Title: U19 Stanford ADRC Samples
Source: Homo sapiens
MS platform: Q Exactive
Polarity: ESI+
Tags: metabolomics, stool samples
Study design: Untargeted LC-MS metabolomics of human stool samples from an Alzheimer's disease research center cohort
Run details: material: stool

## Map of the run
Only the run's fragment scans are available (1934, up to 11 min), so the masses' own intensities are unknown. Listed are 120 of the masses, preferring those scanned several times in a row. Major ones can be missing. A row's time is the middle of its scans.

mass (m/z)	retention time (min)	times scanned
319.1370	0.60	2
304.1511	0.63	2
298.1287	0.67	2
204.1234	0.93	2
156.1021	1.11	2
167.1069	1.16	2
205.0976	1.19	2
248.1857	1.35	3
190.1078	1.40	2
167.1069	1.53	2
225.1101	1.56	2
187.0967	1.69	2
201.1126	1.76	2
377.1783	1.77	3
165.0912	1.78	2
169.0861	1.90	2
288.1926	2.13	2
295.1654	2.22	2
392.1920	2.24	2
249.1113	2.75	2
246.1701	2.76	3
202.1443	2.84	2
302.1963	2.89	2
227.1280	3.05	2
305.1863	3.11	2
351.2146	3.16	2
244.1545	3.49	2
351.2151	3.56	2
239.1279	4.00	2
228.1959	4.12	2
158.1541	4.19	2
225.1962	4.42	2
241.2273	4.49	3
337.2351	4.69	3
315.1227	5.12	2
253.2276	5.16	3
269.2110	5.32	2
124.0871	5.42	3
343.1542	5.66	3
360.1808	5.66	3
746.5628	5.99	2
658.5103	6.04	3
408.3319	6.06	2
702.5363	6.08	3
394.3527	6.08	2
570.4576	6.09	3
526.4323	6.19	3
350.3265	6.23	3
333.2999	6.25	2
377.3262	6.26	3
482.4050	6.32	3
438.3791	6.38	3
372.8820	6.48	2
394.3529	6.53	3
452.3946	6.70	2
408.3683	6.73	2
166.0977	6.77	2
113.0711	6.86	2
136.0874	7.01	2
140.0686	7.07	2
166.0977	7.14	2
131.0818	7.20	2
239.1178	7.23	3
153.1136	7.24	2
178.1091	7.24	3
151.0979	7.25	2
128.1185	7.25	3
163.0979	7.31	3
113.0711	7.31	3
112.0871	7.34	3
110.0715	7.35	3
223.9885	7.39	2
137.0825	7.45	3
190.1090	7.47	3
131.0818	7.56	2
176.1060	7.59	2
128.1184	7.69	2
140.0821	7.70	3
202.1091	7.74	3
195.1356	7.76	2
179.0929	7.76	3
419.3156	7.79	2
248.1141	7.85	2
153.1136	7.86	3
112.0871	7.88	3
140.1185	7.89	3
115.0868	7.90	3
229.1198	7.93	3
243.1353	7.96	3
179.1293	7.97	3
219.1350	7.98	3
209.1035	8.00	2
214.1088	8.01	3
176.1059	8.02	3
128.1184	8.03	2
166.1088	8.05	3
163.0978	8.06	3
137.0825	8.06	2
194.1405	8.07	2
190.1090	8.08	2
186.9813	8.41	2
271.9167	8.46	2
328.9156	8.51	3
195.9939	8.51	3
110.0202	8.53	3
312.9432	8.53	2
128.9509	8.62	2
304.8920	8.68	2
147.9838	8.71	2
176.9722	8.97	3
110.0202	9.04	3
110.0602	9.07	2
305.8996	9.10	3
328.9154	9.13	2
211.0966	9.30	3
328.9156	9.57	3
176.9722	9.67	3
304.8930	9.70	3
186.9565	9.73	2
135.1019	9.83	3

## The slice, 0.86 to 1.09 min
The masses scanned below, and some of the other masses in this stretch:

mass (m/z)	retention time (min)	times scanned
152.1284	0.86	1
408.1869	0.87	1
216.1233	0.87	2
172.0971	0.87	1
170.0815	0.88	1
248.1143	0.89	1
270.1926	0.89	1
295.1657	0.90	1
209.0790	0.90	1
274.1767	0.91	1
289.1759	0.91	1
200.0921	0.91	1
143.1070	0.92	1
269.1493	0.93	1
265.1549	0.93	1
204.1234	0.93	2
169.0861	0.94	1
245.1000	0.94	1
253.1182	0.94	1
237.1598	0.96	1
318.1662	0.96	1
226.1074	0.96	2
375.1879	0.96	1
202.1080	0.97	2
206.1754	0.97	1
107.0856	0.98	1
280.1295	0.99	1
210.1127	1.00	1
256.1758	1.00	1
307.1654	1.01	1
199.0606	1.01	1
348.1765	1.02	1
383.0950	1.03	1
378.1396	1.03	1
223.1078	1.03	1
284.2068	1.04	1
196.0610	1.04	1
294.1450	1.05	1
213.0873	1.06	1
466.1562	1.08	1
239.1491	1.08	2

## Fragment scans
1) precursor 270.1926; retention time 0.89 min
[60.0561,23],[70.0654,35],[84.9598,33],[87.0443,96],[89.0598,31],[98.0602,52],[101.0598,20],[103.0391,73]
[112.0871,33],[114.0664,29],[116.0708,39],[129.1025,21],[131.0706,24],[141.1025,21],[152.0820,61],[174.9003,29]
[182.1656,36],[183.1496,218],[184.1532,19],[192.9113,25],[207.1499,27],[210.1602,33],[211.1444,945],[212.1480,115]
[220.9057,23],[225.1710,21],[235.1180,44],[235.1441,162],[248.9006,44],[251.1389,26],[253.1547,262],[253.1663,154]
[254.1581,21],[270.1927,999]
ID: Ion C12H24N5O2+, likely [M+H]+ of C12H23N5O2; structure open. Confidence 0.93. Likely class: Carboxylic acids and derivatives.
Candidates for C12H23N5O2 [M+H]+, with the chance of each:
- cyclo(L-Leu-Arg), CC(C)CC1NC(=O)C(CCCNC(=N)N)NC1=O, p=36%
- CCC(C)C1NC(=O)C(CCCNC(=N)N)NC1=O (in silico), p=8%
- not listed, p=56%
Assigned peaks:
- 87.0443: C4H7O2+
- 98.0602: C5H8NO+
- 116.0708: C5H10NO2+
- 152.0820: C7H10N3O+
- 183.1496: C10H19N2O+ loss of C2H5N3O
- 211.1444: C11H19N2O2+ loss of CH5N3
- 253.1663: C12H21N4O2+ loss of NH3
- 270.1927: C12H24N5O2+ precursor

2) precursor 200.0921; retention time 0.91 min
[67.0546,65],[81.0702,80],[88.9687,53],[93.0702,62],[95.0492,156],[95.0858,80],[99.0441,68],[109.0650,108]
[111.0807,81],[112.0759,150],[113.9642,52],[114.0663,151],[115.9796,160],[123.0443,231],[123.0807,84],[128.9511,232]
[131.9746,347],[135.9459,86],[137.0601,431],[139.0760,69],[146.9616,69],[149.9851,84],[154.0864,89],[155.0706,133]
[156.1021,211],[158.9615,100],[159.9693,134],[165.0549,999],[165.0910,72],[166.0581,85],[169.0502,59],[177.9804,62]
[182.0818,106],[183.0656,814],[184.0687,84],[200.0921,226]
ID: Ion formula probably C9H14NO4+. Confidence 0.85.
Assigned peaks:
- 67.0546: C5H7+
- 81.0702: C6H9+
- 93.0702: C7H9+
- 95.0492: C6H7O+
- 95.0858: C7H11+
- 99.0441: C5H7O2+
- 109.0650: C7H9O+ loss of C2H5NO3
- 111.0807: C7H11O+ loss of C2H3NO3
- 123.0443: C7H7O2+ loss of C2H7NO2
- 123.0807: C8H11O+ loss of CH3NO3
- 137.0601: C8H9O2+ loss of CH5NO2
- 139.0760: C8H11O2+ loss of CH3NO2
- 154.0864: C8H12NO2+ loss of CH2O2
- 155.0706: C8H11O3+ loss of CH3NO
- 156.1021: C8H14NO2+ loss of CO2
- 165.0549: C9H9O3+ loss of H2O + NH3
- 169.0502: C8H9O4+ loss of CH5N
- 182.0818: C9H12NO3+ loss of H2O
- 183.0656: C9H11O4+ loss of NH3
- 200.0921: C9H14NO4+ precursor

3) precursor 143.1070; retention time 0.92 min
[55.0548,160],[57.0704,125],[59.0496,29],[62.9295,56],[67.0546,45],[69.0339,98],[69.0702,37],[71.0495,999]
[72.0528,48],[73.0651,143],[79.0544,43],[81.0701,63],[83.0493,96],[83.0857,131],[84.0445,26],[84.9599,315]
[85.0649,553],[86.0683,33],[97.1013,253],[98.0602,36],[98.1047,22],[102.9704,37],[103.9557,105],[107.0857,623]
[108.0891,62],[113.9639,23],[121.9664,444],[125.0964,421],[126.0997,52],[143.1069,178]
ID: Ion formula C8H15O2+; adduct and structure open. Confidence 1.00.
Assigned peaks:
- 55.0548: C4H7+ loss of C4H8O2
- 57.0704: C4H9+ loss of C4H6O2
- 67.0546: C5H7+ loss of C3H8O2
- 69.0339: C4H5O+ loss of C4H10O
- 71.0495: C4H7O+ loss of C4H8O
- 73.0651: C4H9O+ loss of C4H6O
- 79.0544: C6H7+
- 81.0701: C6H9+ loss of C2H6O2
- 83.0493: C5H7O+ loss of C3H8O
- 83.0857: C6H11+ loss of C2H4O2
- 85.0649: C5H9O+ loss of C3H6O
- 97.1013: C7H13+ loss of CH2O2
- 107.0857: C8H11+ loss of 2 H2O
- 125.0964: C8H13O+ loss of H2O
- 143.1069: C8H15O2+ precursor

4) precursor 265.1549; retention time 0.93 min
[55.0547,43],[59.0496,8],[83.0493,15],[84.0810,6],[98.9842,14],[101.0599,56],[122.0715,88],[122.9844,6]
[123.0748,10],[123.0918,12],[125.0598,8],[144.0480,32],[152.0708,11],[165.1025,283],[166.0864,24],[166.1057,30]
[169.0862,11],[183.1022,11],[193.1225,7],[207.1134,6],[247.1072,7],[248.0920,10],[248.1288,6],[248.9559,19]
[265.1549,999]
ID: Ion formula C14H21N2O3+; adduct and structure open. Confidence 0.99.
Assigned peaks:
- 55.0547: C4H7+
- 83.0493: C5H7O+
- 101.0599: C5H9O2+
- 123.0918: C7H11N2+
- 152.0708: C8H10NO2+
- 165.1025: C9H13N2O+
- 166.0864: C9H12NO2+ loss of C5H9NO
- 265.1549: C14H21N2O3+ precursor

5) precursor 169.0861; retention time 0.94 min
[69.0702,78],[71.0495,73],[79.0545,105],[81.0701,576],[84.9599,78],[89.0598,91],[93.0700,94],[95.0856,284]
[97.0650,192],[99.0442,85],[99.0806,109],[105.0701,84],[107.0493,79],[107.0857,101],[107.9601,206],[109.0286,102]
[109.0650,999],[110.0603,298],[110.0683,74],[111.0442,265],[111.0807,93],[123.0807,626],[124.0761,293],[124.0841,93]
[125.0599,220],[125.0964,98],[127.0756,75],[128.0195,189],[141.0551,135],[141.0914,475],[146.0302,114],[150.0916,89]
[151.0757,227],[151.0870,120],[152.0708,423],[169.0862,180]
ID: Ion formula C9H13O3+; adduct and structure open. Confidence 1.00.
Assigned peaks:
- 69.0702: C5H9+
- 71.0495: C4H7O+ loss of C5H6O2
- 79.0545: C6H7+ loss of C3H6O3
- 81.0701: C6H9+ loss of C3H4O3
- 89.0598: C4H9O2+ loss of C5H4O
- 93.0700: C7H9+ loss of C2H4O3
- 95.0856: C7H11+ loss of C2H2O3
- 97.0650: C6H9O+ loss of C3H4O2
- 99.0442: C5H7O2+ loss of C4H6O
- 99.0806: C6H11O+ loss of C3H2O2
- 105.0701: C8H9+ loss of CH2O2 + H2O
- 107.0493: C7H7O+ loss of C2H6O2
- 107.0857: C8H11+ loss of CH2O3
- 109.0286: C6H5O2+ loss of C3H8O
- 109.0650: C7H9O+ loss of C2H4O2
- 111.0442: C6H7O2+ loss of C3H6O
- 111.0807: C7H11O+ loss of C2H2O2
- 123.0807: C8H11O+ loss of CH2O2
- 125.0599: C7H9O2+ loss of C2H4O
- 125.0964: C8H13O+ loss of CO2
- 127.0756: C7H11O2+ loss of C2H2O
- 141.0551: C7H9O3+ loss of C2H4
- 141.0914: C8H13O2+ loss of CO
- 151.0757: C9H11O2+ loss of H2O
- 169.0862: C9H13O3+ precursor

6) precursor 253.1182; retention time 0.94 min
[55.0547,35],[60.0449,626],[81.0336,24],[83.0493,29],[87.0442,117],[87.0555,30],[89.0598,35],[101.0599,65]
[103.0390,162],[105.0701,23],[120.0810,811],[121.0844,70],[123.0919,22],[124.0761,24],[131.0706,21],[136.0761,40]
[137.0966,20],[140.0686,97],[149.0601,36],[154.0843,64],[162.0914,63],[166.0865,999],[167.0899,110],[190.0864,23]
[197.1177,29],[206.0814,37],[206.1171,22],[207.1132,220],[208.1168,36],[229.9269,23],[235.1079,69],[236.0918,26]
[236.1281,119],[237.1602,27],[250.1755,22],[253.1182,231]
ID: Tentative: Ser-phe (C12H16N2O4, [M+H]+), NC(CO)C(=O)NC(Cc1ccccc1)C(=O)O, or a close isomer. Compound class: Organic acids and derivatives > Carboxylic acids and derivatives.
Assigned peaks:
- 60.0449: C2H6NO+
- 87.0555: C3H7N2O+
- 105.0701: C8H9+
- 120.0810: C8H10N+
- 136.0761: C8H10NO+
- 149.0601: C9H9O2+
- 162.0914: C10H12NO+ loss of C2H5NO3
- 166.0865: C9H12NO2+ loss of C3H5NO2
- 207.1132: C11H15N2O2+ loss of CH2O2
- 235.1079: C12H15N2O3+ loss of H2O
- 253.1182: C12H17N2O4+ precursor

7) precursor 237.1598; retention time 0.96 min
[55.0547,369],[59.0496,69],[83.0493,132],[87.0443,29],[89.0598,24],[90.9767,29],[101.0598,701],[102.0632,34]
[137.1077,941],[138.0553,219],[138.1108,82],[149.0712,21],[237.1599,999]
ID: Ion formula C13H21N2O2+; adduct and structure open. Confidence 0.99.
Assigned peaks:
- 55.0547: C4H7+
- 59.0496: C3H7O+
- 83.0493: C5H7O+
- 101.0598: C5H9O2+
- 137.1077: C8H13N2+
- 138.0553: C7H8NO2+ loss of C6H13N
- 237.1599: C13H21N2O2+ precursor

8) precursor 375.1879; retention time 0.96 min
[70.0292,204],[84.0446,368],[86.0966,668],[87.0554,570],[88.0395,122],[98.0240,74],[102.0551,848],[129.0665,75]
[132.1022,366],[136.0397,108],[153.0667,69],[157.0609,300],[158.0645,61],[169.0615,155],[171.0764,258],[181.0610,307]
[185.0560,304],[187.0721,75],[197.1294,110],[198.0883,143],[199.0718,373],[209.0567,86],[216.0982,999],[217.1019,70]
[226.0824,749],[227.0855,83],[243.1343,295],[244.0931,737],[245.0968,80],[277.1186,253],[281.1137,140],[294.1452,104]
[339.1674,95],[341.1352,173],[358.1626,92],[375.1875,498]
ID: Ion C15H27N4O7+, likely [M+H]+ of C15H26N4O7; structure open. Confidence 0.98.
Candidates for C15H26N4O7 [M+H]+, with the chance of each:
- Asn-Glu-Ile, CCC(C)C(NC(=O)C(CCC(=O)O)NC(=O)C(N)CC(N)=O)C(=O)O, p=7%
- Asn-Glu-Leu, CC(C)CC(NC(=O)C(CCC(=O)O)NC(=O)C(N)CC(N)=O)C(=O)O, p=6%
- not listed, p=87%
Assigned peaks:
- 70.0292: C3H4NO+
- 84.0446: C4H6NO+
- 86.0966: C5H12N+
- 87.0554: C3H7N2O+
- 88.0395: C3H6NO2+
- 98.0240: C4H4NO2+
- 102.0551: C4H8NO2+
- 129.0665: C5H9N2O2+
- 132.1022: C6H14NO2+
- 136.0397: C7H6NO2+
- 153.0667: C7H9N2O2+
- 157.0609: C6H9N2O3+
- 169.0615: C7H9N2O3+
- 171.0764: C7H11N2O3+
- 181.0610: C8H9N2O3+
- 185.0560: C7H9N2O4+
- 187.0721: C7H11N2O4+
- 197.1294: C10H17N2O2+
- 198.0883: C8H12N3O3+
- 199.0718: C8H11N2O4+
- 216.0982: C8H14N3O4+
- 226.0824: C9H12N3O4+
- 243.1343: C11H19N2O4+
- 244.0931: C9H14N3O5+
- 277.1186: C14H17N2O4+
- 281.1137: C13H17N2O5+
- 294.1452: C14H20N3O4+
- 339.1674: C15H23N4O5+ loss of 2 H2O
- 358.1626: C15H24N3O7+ loss of NH3
- 375.1875: C15H27N4O7+ precursor

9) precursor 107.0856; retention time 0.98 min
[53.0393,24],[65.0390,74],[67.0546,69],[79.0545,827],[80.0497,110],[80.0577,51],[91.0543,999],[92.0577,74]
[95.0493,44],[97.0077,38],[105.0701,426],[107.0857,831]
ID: Ion formula C8H11+; adduct and structure open. Confidence 1.00.
Assigned peaks:
- 65.0390: C5H5+ loss of C3H6
- 67.0546: C5H7+ loss of C3H4
- 79.0545: C6H7+ loss of C2H4
- 91.0543: C7H7+ loss of CH4
- 107.0857: C8H11+ precursor

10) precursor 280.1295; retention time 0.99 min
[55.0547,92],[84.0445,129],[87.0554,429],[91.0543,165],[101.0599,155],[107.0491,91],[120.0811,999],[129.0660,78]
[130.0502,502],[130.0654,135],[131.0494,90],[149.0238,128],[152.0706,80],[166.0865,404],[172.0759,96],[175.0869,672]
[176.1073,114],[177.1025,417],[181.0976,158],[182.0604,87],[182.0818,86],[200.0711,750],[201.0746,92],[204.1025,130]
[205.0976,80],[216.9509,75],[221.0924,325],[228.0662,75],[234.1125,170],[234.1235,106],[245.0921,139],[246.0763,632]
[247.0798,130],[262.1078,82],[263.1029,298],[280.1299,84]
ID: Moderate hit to asparaginyl-phenylalanine, NC(=O)CC(N)C(=O)NC(Cc1ccccc1)C(=O)O; C13H17N3O4 as [M+H]+. The formula is firmer than the structure. Belongs to Carboxylic acids and derivatives.
Assigned peaks:
- 87.0554: C3H7N2O+
- 91.0543: C7H7+
- 107.0491: C7H7O+
- 120.0811: C8H10N+
- 130.0654: C9H8N+
- 131.0494: C9H7O+
- 149.0238: C8H5O3+
- 166.0865: C9H12NO2+
- 172.0759: C11H10NO+
- 175.0869: C10H11N2O+
- 177.1025: C10H13N2O+
- 182.0604: C12H8NO+
- 200.0711: C12H10NO2+
- 221.0924: C11H13N2O3+ loss of C2H5NO
- 234.1235: C12H16N3O2+ loss of CH2O2
- 245.0921: C13H13N2O3+ loss of H2O + NH3
- 263.1029: C13H15N2O4+ loss of NH3
- 280.1299: C13H18N3O4+ precursor

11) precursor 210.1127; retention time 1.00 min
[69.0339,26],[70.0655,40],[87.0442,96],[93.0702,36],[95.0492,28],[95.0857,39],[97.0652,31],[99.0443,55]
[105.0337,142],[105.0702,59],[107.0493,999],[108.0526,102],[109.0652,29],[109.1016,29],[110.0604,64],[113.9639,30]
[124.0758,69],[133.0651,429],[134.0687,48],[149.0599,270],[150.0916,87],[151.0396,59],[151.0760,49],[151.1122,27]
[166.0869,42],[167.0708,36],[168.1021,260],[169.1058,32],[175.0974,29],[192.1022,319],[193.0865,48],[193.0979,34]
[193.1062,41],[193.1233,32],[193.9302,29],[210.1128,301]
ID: Ion C11H16NO3+, likely [M+H]+ of C11H15NO3; structure open. Confidence 0.82.
Candidates for C11H15NO3 [M+H]+, with the chance of each:
- N-[(2S)-1-hydroxy-3-(4-hydroxyphenyl)propan-2-yl]acetamide, CC(=O)NC(CO)Cc1ccc(O)cc1 (in silico), p=10%
- not listed, p=90%
Assigned peaks:
- 87.0442: C4H7O2+
- 99.0443: C5H7O2+
- 105.0337: C7H5O+
- 105.0702: C8H9+
- 107.0493: C7H7O+
- 110.0604: C6H8NO+
- 124.0758: C7H10NO+ loss of C4H6O2
- 133.0651: C9H9O+ loss of C2H7NO2
- 149.0599: C9H9O2+ loss of C2H7NO
- 150.0916: C9H12NO+ loss of C2H4O2
- 151.0396: C8H7O3+ loss of C3H9N
- 151.0760: C9H11O2+ loss of C2H5NO
- 166.0869: C9H12NO2+ loss of C2H4O
- 168.1021: C9H14NO2+ loss of C2H2O
- 192.1022: C11H14NO2+ loss of H2O
- 193.0865: C11H13O3+ loss of NH3
- 210.1128: C11H16NO3+ precursor

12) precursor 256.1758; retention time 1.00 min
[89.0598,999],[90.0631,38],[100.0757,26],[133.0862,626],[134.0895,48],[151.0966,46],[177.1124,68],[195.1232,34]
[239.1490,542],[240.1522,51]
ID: C10H22O6, seen as [M+NH4]+; assigned to pentaethylene glycol, OCCOCCOCCOCCOCCO. Confidence 0.91. Likely class: Organooxygen compounds.
Candidates for C10H22O6 [M+NH4]+, with the chance of each:
- pentaethylene glycol, OCCOCCOCCOCCOCCO, p=91%
- not listed, p=9%
Assigned peaks:
- 89.0598: C4H9O2+ from *CCOCCO
- 133.0862: C6H13O3+ from *CCOCCOCCO
- 151.0966: C6H15O4+ from *OCCOCCOCCO
- 177.1124: C8H17O4+ from *CCOCCOCCOCCO
- 239.1490: C10H23O6+ loss of NH3

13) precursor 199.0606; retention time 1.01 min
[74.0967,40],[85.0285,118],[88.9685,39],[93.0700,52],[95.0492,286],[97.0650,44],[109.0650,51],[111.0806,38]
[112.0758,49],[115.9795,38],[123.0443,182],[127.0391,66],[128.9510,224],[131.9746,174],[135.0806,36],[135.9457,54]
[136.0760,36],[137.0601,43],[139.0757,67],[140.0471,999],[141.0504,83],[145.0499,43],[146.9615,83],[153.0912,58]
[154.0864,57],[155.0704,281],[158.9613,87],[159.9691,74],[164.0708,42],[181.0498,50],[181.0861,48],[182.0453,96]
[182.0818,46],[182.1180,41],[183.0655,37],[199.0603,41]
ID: [M+H]+ of C9H10O5; a weak lead is Syringic acid, COc1cc(C(=O)O)cc(OC)c1O or something close to it. Confidence 0.52.
Candidates for C9H10O5 [M+H]+, with the chance of each:
- Syringic acid, COc1cc(C(=O)O)cc(OC)c1O, p=27%
- 3-Hydroxy-4,5-dimethoxybenzoic acid, COc1cc(C(=O)O)cc(O)c1OC, p=12%
- not listed, p=61%
Assigned peaks:
- 85.0285: C4H5O2+
- 93.0700: C7H9+
- 95.0492: C6H7O+
- 97.0650: C6H9O+
- 109.0650: C7H9O+ loss of C2H2O4
- 123.0443: C7H7O2+ loss of C2H4O3
- 127.0391: C6H7O3+ loss of C3H4O2
- 137.0601: C8H9O2+ loss of CH2O3
- 140.0471: C7H8O3+•
- 145.0499: C6H9O4+ loss of C3H2O
- 155.0704: C8H11O3+ loss of CO2
- 181.0498: C9H9O4+ loss of H2O
- 199.0603: C9H11O5+ precursor

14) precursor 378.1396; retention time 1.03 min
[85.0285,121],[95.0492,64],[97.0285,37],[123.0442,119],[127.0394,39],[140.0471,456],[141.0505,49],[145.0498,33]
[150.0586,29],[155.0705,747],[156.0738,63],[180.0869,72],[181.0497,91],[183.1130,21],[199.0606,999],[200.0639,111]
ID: [M+NH4]+ of C15H20O10: Glucosyringic acid, COc1cc(C(=O)O)cc(OC)c1OC1OC(CO)C(O)C(O)C1O, or an isomer much like it. Confidence 0.94. Likely class: Tannins.
Candidates for C15H20O10 [M+NH4]+, with the chance of each:
- Glucosyringic acid, COc1cc(C(=O)O)cc(OC)c1OC1OC(CO)C(O)C(O)C1O, p=40%
- Benzoic acid + 1O, 2MeO, O-Hex, COc1cc(C(=O)OC2OC(CO)C(O)C(O)C2O)cc(OC)c1O, p=12%
- not listed, p=48%
Assigned peaks:
- 85.0285: C4H5O2+
- 95.0492: C6H7O+
- 123.0442: C7H7O2+
- 140.0471: C7H8O3+•
- 155.0705: C8H11O3+
- 180.0869: C6H14NO5+
- 181.0497: C9H9O4+
- 199.0606: C9H11O5+

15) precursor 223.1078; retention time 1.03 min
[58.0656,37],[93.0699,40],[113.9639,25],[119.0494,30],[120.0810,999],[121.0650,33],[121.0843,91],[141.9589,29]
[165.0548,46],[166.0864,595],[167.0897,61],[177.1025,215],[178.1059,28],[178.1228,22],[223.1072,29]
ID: Putatively Glycyl-L-phenylalanine (C11H14N2O3, [M+H]+): NCC(=O)NC(Cc1ccccc1)C(=O)O. (Carboxylic acids and derivatives).
Assigned peaks:
- 58.0656: C3H8N+
- 93.0699: C7H9+ from *Cc1ccccc1
- 119.0494: C8H7O+
- 120.0810: C8H10N+ phenylalanine immonium
- 165.0548: C9H9O3+ loss of C2H6N2
- 166.0864: C9H12NO2+ from *NC(Cc1ccccc1)C(=O)O
- 177.1025: C10H13N2O+ loss of CH2O2
- 223.1072: C11H15N2O3+ precursor

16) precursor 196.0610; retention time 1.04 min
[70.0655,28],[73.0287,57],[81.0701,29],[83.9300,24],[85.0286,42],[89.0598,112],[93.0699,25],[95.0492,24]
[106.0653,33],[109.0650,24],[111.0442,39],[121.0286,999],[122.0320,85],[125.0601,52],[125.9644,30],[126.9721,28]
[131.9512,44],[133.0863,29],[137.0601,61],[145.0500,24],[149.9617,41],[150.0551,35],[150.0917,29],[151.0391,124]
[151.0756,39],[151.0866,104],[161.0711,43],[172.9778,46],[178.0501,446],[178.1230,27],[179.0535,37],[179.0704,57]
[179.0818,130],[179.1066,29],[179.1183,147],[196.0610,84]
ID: Ion C9H10NO4+, likely [M+H]+ of C9H9NO4; structure open. Confidence 0.88.
Candidates for C9H9NO4 [M+H]+, with the chance of each:
- m-Hydroxyhippuric acid, O=C(O)CNC(=O)c1cccc(O)c1, p=6%
- salamidacetic acid, NC(=O)c1ccccc1OCC(=O)O, p=4%
- not listed, p=90%
Assigned peaks:
- 73.0287: C3H5O2+
- 85.0286: C4H5O2+
- 121.0286: C7H5O2+ loss of C2H5NO2
- 125.0601: C7H9O2+ loss of C2HNO2
- 137.0601: C8H9O2+ loss of CHNO2
- 151.0391: C8H7O3+ loss of CH3NO
- 178.0501: C9H8NO3+ loss of H2O
- 196.0610: C9H10NO4+ precursor

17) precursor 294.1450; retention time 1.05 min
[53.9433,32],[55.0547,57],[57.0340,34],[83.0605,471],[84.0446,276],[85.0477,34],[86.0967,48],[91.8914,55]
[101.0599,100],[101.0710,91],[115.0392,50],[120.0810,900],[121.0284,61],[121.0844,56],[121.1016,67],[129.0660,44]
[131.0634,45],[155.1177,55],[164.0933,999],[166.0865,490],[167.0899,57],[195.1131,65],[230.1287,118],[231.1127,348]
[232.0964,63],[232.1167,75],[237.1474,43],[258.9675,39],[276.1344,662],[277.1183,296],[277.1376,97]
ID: Ion formula C14H20N3O4+; adduct and structure open. Confidence 1.00. Likely class: Carboxylic acids and derivatives.
Assigned peaks:
- 55.0547: C4H7+
- 83.0605: C4H7N2+
- 84.0446: C4H6NO+
- 86.0967: C5H12N+
- 101.0599: C5H9O2+
- 101.0710: C4H9N2O+
- 115.0392: C5H7O3+
- 120.0810: C8H10N+
- 121.0284: C7H5O2+
- 121.1016: C9H13+
- 129.0660: C5H9N2O2+
- 155.1177: C8H15N2O+
- 166.0865: C9H12NO2+
- 195.1131: C10H15N2O2+ loss of C4H5NO2
- 230.1287: C13H16N3O+ loss of CH2O2 + H2O
- 231.1127: C13H15N2O2+ loss of CH5NO2
- 232.0964: C13H14NO3+ loss of CH6N2O
- 276.1344: C14H18N3O3+ loss of H2O
- 277.1183: C14H17N2O4+ loss of NH3

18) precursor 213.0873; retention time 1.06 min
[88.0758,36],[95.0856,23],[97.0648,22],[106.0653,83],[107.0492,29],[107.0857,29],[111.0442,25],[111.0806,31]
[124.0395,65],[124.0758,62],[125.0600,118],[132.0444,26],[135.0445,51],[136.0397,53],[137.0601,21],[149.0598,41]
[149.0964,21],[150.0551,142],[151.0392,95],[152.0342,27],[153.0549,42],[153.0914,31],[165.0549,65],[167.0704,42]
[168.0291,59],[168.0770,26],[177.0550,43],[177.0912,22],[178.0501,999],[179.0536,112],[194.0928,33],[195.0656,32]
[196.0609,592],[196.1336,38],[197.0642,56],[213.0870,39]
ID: Elutes with scan 16, and together they fit one molecule, C9H9NO4, as [M+H]+ there and [M+NH4]+ here. The ion is then C9H13N2O4+.
Candidates for C9H9NO4 [M+NH4]+, with the chance of each:
- N-Acetyl Mesalazine, CC(=O)Nc1ccc(O)c(C(=O)O)c1, p=6%
- 2-Hydroxy-7-methoxy-2H-1,4-benzoxazin-3(4H)-one, COc1ccc2c(c1)OC(O)C(=O)N2, p=4%
- not listed, p=90%
Assigned peaks:
- 106.0653: C7H8N+
- 124.0395: C6H6NO2+ loss of C3H7NO2
- 124.0758: C7H10NO+ loss of C2H3NO3
- 125.0600: C7H9O2+ loss of C2H4N2O2
- 135.0445: C8H7O2+ loss of CH6N2O2
- 136.0397: C7H6NO2+ loss of C2H7NO2
- 150.0551: C8H8NO2+ loss of CH5NO2
- 151.0392: C8H7O3+ loss of CH6N2O
- 153.0549: C8H9O3+ loss of CH4N2O
- 168.0291: C7H6NO4+ loss of C2H7N
- 178.0501: C9H8NO3+ loss of H2O + NH3
- 196.0609: C9H10NO4+ loss of NH3
- 213.0870: C9H13N2O4+ precursor

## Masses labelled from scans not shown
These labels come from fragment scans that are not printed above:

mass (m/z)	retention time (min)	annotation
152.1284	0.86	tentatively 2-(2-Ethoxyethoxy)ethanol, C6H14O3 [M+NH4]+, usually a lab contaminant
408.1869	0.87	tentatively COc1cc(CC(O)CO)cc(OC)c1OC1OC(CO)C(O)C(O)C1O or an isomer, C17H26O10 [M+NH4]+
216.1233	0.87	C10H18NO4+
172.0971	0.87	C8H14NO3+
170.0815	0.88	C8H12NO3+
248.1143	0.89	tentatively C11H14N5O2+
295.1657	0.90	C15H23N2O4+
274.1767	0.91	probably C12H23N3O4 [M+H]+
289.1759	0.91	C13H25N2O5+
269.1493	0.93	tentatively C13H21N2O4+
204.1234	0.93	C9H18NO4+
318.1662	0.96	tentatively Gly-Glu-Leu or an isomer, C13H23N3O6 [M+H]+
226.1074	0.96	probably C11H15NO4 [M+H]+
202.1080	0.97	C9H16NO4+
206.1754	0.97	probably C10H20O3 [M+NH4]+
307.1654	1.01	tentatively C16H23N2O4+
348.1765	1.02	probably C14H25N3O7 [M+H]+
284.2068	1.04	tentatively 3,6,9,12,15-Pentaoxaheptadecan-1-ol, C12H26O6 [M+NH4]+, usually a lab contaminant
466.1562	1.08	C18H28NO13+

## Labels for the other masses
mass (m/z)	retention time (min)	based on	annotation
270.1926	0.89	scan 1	probably C12H23N5O2 [M+H]+
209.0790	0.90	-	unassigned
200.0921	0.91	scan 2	tentatively C9H14NO4+
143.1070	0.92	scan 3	C8H15O2+
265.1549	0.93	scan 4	C14H21N2O3+
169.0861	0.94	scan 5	C9H13O3+
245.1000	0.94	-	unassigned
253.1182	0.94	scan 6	tentatively Ser-phe or an isomer, C12H16N2O4 [M+H]+
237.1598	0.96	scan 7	C13H21N2O2+
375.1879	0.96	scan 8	probably C15H26N4O7 [M+H]+
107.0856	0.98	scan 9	C8H11+
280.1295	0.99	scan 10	tentatively asparaginyl-phenylalanine or an isomer, C13H17N3O4 [M+H]+
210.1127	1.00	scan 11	probably C11H15NO3 [M+H]+
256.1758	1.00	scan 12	pentaethylene glycol, C10H22O6 [M+NH4]+, usually a lab contaminant
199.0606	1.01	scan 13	tentatively Syringic acid or an isomer, C9H10O5 [M+H]+
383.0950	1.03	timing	probably [M+Na]+ of the molecule that gives 378.1396 (Glucosyringic acid or an isomer)
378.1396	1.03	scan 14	Glucosyringic acid or an isomer, C15H20O10 [M+NH4]+
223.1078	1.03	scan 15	putatively Glycyl-L-phenylalanine, C11H14N2O3 [M+H]+
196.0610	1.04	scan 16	probably C9H9NO4 [M+H]+
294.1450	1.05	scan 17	C14H20N3O4+
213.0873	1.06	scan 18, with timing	probably [M+NH4]+ of the molecule that gives 196.0610 (C9H9NO4)
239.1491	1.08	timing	probably [M+H]+ of the molecule that gives 256.1758 (pentaethylene glycol), usually a lab contaminant

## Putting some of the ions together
- At 1.00 min, 2 masses probably come from one molecule, pentaethylene glycol (C10H22O6), usually a lab contaminant: 256.1758 [M+NH4]+ and 239.1491 [M+H]+.
- At 1.03 min, 2 masses probably come from one molecule, Glucosyringic acid or an isomer (C15H20O10): 378.1396 [M+NH4]+ and 383.0950 [M+Na]+.
- At 1.04 min, 2 masses probably come from one molecule, C9H9NO4: 196.0610 [M+H]+ and 213.0873 [M+NH4]+.